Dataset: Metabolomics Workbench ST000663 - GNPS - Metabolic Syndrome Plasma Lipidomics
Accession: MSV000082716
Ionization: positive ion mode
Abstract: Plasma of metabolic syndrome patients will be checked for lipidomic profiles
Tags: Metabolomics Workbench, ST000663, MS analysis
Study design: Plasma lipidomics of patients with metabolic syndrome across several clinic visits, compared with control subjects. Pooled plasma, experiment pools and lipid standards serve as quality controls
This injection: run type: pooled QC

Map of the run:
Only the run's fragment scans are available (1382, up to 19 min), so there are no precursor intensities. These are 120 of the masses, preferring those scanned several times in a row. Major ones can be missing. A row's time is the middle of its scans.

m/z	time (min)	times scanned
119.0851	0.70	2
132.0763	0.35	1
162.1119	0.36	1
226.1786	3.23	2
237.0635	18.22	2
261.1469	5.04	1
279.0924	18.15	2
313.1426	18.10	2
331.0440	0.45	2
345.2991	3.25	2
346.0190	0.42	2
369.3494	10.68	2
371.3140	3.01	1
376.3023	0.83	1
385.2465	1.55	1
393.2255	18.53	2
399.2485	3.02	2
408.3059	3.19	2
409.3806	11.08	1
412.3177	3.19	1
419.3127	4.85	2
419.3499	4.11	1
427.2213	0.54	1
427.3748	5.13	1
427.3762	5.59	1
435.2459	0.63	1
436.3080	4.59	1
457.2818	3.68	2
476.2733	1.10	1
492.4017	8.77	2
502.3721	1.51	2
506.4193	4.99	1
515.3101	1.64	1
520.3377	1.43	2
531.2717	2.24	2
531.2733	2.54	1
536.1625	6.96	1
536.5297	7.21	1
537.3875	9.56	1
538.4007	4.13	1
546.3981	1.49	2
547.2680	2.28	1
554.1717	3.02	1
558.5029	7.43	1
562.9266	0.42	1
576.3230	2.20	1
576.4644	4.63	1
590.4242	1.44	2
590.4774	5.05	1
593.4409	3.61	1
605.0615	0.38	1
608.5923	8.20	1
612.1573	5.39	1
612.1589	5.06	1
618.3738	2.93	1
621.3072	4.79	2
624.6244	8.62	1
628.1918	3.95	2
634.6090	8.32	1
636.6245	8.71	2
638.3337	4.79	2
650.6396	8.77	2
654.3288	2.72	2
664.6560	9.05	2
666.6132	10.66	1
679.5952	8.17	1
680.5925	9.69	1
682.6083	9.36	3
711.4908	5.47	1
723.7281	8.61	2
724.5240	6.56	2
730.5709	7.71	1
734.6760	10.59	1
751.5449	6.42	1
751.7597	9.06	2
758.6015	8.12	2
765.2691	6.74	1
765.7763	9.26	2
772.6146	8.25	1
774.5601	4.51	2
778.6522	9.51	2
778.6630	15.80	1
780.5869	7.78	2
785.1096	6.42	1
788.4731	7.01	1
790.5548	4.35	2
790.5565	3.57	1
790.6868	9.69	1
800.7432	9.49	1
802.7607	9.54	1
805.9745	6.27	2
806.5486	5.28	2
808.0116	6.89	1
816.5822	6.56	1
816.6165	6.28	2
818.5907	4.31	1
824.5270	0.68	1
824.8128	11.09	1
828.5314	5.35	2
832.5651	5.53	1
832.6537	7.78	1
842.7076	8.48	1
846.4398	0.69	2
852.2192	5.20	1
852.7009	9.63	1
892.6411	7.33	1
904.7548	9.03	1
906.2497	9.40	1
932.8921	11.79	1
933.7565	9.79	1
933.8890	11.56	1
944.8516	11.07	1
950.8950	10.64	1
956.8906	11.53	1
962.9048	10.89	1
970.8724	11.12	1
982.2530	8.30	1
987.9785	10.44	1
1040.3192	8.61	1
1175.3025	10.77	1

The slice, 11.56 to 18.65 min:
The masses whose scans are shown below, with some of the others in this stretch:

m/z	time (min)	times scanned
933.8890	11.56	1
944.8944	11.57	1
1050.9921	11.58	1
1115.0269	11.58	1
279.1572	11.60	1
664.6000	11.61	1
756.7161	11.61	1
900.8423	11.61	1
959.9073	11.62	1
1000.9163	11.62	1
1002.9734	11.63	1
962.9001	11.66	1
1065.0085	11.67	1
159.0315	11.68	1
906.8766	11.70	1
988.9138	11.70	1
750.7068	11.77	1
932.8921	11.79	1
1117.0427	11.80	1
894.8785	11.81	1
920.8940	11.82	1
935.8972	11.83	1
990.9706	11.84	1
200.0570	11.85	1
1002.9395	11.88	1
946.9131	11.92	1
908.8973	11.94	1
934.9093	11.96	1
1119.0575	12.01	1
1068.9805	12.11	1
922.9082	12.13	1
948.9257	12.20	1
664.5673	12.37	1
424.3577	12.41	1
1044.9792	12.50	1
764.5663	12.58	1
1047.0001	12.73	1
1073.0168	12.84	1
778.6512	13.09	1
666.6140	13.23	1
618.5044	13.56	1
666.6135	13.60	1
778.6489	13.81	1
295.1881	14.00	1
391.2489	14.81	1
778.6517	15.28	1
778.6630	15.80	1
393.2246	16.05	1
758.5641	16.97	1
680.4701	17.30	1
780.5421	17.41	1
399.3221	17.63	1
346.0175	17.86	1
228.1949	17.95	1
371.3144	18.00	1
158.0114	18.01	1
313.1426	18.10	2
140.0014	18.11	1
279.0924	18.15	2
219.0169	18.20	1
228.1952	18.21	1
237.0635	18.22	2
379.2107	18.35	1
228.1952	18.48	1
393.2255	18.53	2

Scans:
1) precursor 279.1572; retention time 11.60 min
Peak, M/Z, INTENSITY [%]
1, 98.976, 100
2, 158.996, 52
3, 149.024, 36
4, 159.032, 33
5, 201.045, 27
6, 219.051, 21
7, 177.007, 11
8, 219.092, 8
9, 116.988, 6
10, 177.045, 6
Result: Probably not a sample metabolite as such: calcium adduct ion, CaC10H27N2O4+.

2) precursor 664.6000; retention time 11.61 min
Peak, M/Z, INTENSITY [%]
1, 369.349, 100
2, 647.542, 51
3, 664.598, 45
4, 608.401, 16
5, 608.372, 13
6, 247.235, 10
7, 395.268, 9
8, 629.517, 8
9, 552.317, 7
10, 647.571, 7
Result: CE 18:3, C45H74O2, [M+NH4]+; cholesteryl ester by its class-specific fragments.
Assigned peaks:
369.349 C27H45+
647.571 C45H75O2+ (NH3 lost)
664.598 C45H78NO2+ precursor

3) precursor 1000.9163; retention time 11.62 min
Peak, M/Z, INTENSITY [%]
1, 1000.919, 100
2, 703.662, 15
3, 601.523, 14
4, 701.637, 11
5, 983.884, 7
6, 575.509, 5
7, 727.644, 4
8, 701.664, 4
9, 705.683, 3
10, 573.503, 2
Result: Tentative composition C64H122NO6+. Class: Glycerolipids.
Assigned peaks:
601.523 C39H69O4+
701.664 C43H89O6+
703.662 C46H87O4+
1000.919 C64H122NO6+ precursor

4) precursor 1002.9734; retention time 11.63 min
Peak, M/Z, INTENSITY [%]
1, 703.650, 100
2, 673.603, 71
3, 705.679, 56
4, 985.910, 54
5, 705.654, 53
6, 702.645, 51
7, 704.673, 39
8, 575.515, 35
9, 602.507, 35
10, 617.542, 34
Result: Tentative composition C65H128NO5+.

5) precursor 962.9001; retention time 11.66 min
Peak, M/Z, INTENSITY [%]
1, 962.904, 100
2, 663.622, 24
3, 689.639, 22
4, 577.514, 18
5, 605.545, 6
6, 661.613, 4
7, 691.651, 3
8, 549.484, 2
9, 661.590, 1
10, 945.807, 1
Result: Level 3: TG 58:1 | C61H116O6 | [M+NH4]+.
Assigned peaks:
549.484 C35H65O4+
577.514 C37H69O4+
661.613 C43H81O4+
689.639 C45H85O4+
962.904 C61H120NO6+ precursor

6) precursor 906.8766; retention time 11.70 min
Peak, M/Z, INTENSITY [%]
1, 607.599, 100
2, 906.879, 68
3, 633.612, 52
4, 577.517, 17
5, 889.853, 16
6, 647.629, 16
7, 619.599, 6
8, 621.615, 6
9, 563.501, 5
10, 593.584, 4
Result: Tentative composition C58H116NO5+.
Assigned peaks:
593.584 C39H77O3+
607.599 C40H79O3+
619.599 C41H79O3+
621.615 C41H81O3+
633.612 C42H81O3+
647.629 C43H83O3+
889.853 C58H113O5+ (NH3 lost)
906.879 C58H116NO5+ precursor

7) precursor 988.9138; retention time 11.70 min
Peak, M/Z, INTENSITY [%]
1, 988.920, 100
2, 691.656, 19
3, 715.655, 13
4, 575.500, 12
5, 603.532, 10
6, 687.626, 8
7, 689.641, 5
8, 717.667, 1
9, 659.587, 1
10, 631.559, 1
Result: Tentative composition C63H122NO6+.
Assigned peaks:
575.500 C37H67O4+
603.532 C39H71O4+
687.626 C45H83O4+
689.641 C45H85O4+
691.656 C45H87O4+
715.655 C47H87O4+
988.920 C63H122NO6+ precursor

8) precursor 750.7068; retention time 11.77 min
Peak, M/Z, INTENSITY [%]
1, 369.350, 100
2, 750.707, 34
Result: Level 3: CE 24:2 | C51H88O2 | [M+NH4]+.
Assigned peaks:
369.350 C27H45+
750.707 C51H92NO2+ precursor

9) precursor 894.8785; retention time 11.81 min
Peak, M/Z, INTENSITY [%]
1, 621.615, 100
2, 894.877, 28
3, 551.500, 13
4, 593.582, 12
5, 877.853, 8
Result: Tentative composition C57H116NO5+.
Assigned peaks:
593.582 C39H77O3+
621.615 C41H81O3+
877.853 C57H113O5+ (NH3 lost)
894.877 C57H116NO5+ precursor

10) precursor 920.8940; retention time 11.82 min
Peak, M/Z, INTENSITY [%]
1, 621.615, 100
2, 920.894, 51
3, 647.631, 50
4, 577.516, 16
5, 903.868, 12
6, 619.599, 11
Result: Tentative composition C59H118NO5+.
Assigned peaks:
619.599 C41H79O3+
621.615 C41H81O3+
647.631 C43H83O3+
903.868 C59H115O5+ (NH3 lost)
920.894 C59H118NO5+ precursor

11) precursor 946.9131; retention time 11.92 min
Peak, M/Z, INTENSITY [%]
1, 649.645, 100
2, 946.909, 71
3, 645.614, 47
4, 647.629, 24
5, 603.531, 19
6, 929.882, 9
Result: Tentative composition C61H120NO5+.
Assigned peaks:
645.614 C43H81O3+
647.629 C43H83O3+
649.645 C43H85O3+
929.882 C61H117O5+ (NH3 lost)
946.909 C61H120NO5+ precursor

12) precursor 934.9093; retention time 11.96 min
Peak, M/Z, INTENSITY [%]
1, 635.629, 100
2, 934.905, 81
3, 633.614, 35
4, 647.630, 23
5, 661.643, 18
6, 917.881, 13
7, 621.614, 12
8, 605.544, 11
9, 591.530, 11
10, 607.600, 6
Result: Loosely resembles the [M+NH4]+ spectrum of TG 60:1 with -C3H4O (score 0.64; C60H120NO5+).

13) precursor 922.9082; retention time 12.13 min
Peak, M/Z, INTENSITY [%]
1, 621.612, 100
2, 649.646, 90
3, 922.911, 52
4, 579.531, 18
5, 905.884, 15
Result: The ion is C59H120NO5+.

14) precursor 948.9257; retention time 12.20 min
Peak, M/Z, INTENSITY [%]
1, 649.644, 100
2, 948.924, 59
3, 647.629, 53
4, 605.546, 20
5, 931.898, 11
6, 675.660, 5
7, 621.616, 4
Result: Tentative composition C61H122NO5+.
Assigned peaks:
621.616 C41H81O3+
647.629 C43H83O3+
649.644 C43H85O3+
675.660 C45H87O3+
931.898 C61H119O5+ (NH3 lost)
948.924 C61H122NO5+ precursor

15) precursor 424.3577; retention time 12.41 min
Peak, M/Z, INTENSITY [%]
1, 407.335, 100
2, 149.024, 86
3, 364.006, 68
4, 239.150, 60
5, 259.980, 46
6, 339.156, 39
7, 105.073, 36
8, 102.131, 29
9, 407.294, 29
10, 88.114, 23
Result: Tentative composition C22H50NO6+. This spectrum alone may not be enough to confirm it.

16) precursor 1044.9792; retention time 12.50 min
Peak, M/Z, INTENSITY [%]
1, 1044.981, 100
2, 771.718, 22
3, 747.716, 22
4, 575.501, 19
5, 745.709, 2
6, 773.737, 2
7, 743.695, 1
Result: C67H130NO6+; most likely C67H126O6 as [M+NH4]+. No structure assigned.
Assigned peaks:
575.501 C37H67O4+
743.695 C49H91O4+
745.709 C49H93O4+
747.716 C49H95O4+
771.718 C51H95O4+
773.737 C51H97O4+
1044.981 C67H130NO6+ precursor

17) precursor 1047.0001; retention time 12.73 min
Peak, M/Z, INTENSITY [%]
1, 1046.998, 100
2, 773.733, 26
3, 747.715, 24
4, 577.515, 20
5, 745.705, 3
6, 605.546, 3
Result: Tentative composition C67H132NO6+.
Assigned peaks:
577.515 C37H69O4+
605.546 C39H73O4+
745.705 C49H93O4+
773.733 C51H97O4+
1046.998 C67H132NO6+ precursor

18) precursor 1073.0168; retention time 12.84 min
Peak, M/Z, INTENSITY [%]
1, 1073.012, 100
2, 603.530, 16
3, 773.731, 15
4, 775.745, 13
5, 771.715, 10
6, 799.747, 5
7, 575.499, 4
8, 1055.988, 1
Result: The ion is C69H134NO6+.
Assigned peaks:
603.530 C39H71O4+
799.747 C53H99O4+
1055.988 C69H131O6+ (NH3 lost)
1073.012 C69H134NO6+ precursor

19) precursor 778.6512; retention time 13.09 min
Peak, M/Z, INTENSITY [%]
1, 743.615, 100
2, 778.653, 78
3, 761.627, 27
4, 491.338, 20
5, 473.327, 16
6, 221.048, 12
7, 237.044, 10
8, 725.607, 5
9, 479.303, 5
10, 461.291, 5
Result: Neutral losses: NH3 to 761.627, H2O + NH3 to 743.615.

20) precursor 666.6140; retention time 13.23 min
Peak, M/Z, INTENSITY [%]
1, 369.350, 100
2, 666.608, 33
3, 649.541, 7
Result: CE 18:2, C45H76O2, [M+NH4]+; cholesteryl ester by its class-specific fragments.
Assigned peaks:
369.350 C27H45+

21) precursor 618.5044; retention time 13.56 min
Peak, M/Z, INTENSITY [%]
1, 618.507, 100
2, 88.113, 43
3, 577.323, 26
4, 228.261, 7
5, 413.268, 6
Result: Tentative composition C38H68NO5+.
Assigned peaks:
88.113 C5H14N+
618.507 C38H68NO5+ precursor
Ranked candidates for C38H67NO5 [M+H]+:
19% CCC=CCC=CCC=CCCCCCC(=O)OC(CCCCCCCCCCC)CCCCCCCC(=O)NCC(=O)O
4% CCC=CCC=CCC=CCCCCCCCCCC(=O)OC(CCCCCCCC)CCCCCCC(=O)NCC(=O)O
4% CCC=CCC=CCC=CCCCCCCCC(=O)OC(CCCCCCCCC)CCCCCCCC(=O)NCC(=O)O
73% other

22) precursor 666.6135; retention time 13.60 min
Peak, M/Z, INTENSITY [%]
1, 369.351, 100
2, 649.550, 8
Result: Fragments are those of a cholesteryl ester. Mass fits CE 18:2, C45H76O2, as [M+NH4]+.
Assigned peaks:
369.351 C27H45+

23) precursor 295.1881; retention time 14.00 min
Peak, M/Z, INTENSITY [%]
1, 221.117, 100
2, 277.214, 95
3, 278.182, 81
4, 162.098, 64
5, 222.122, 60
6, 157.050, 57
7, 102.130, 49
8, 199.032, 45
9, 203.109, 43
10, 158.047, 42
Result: Tentative composition C17H27O4+.

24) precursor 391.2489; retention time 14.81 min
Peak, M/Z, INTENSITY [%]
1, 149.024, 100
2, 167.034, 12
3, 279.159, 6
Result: Ranked ion formulas (unconfirmed): C23H35O5+, score 0.23.

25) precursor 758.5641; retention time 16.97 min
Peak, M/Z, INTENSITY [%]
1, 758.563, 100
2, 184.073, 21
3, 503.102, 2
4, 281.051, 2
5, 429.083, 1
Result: Lipid: PC 34:2 (C42H80NO8P, [M+H]+).
Assigned peaks:
184.073 C5H15NO4P+
758.563 C42H81NO8P+ precursor

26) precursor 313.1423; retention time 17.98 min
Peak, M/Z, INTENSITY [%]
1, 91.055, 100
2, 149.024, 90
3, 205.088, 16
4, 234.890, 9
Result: [M+H]+ of C19H20O4: Benzyl butyl phthalate, CCCCOC(=O)c1ccccc1C(=O)OCc1ccccc1, or an isomer much like it. Class: Benzene and substituted derivatives.
Assigned peaks:
91.055 C7H7+
149.024 C8H5O3+
Ranked candidates for C19H20O4 [M+H]+:
42% Benzyl butyl phthalate, CCCCOC(=O)c1ccccc1C(=O)OCc1ccccc1
58% other

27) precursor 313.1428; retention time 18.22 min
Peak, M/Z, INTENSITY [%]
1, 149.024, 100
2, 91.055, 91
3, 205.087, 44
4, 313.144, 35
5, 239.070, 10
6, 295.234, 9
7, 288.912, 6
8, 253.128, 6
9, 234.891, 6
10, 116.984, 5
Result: [M+H]+ of C19H20O4; probably Benzyl butyl phthalate, CCCCOC(=O)c1ccccc1C(=O)OCc1ccccc1 or a near isomer.
Assigned peaks:
91.055 C7H7+
149.024 C8H5O3+
205.087 C12H13O3+
239.070 C15H11O3+ (C4H10O lost)
313.144 C19H21O4+ precursor
Ranked candidates for C19H20O4 [M+H]+:
44% Benzyl butyl phthalate, CCCCOC(=O)c1ccccc1C(=O)OCc1ccccc1
56% other

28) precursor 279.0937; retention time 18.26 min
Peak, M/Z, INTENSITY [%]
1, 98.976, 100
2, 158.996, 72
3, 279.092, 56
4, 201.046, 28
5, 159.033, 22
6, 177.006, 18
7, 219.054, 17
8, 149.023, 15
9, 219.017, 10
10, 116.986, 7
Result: The ion is C18H16OP+. Much of the strong signal is not assigned to this ion.

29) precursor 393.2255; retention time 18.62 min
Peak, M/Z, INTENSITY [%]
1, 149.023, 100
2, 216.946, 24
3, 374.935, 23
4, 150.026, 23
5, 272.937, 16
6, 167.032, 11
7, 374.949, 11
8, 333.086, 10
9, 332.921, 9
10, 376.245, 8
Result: C22H33O6+; most likely C22H32O6 as [M+H]+. No structure assigned.

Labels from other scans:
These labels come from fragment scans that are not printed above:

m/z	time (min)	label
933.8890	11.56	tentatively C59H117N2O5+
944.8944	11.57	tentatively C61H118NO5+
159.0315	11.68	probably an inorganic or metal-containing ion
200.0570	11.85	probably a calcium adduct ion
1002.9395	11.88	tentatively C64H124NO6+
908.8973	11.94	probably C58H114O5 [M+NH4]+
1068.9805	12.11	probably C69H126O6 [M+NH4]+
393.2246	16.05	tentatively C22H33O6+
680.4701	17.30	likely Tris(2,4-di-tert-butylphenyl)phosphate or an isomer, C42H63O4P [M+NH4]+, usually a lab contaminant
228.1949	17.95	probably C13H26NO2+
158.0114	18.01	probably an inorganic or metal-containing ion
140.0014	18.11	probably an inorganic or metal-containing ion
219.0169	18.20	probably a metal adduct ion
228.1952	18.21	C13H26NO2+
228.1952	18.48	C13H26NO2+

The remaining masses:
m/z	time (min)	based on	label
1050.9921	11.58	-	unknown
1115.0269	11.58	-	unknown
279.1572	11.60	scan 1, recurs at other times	probably a calcium adduct ion (perhaps background, or a peak's tail)
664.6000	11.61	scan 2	CE 18:3, C45H74O2 [M+NH4]+
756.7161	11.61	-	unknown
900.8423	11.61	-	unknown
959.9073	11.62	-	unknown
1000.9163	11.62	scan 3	tentatively C64H122NO6+
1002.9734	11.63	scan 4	tentatively C65H128NO5+
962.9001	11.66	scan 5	TG 58:1, C61H116O6 [M+NH4]+
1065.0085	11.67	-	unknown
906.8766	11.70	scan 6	tentatively C58H116NO5+
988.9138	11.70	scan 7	tentatively C63H122NO6+
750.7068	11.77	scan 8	CE 24:2, C51H88O2 [M+NH4]+
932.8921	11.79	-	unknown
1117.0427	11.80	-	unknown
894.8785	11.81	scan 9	tentatively C57H116NO5+
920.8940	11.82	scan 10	tentatively C59H118NO5+
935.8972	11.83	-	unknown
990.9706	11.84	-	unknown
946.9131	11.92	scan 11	tentatively C61H120NO5+
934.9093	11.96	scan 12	unknown
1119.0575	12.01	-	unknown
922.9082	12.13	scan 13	probably C59H120NO5+
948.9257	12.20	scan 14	tentatively C61H122NO5+
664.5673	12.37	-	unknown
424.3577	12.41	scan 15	tentatively C22H50NO6+
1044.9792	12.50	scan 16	probably C67H126O6 [M+NH4]+
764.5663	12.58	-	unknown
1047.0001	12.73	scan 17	tentatively C67H132NO6+
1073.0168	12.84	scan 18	C69H134NO6+
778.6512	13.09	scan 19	unknown
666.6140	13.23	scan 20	CE 18:2, C45H76O2 [M+NH4]+
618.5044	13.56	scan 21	tentatively C38H68NO5+
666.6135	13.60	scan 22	CE 18:2, C45H76O2 [M+NH4]+
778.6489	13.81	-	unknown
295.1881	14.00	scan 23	tentatively C17H27O4+
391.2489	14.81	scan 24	unknown
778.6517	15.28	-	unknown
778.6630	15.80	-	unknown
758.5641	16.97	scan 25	PC 34:2, C42H80NO8P [M+H]+
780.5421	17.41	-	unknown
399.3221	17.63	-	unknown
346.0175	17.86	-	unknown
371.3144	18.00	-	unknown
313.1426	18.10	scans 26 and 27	Benzyl butyl phthalate or an isomer, C19H20O4 [M+H]+, usually a lab contaminant
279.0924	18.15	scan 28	probably C18H16OP+ (the spectrum may be mixed)
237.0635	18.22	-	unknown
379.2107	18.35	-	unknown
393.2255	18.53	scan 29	probably C22H32O6 [M+H]+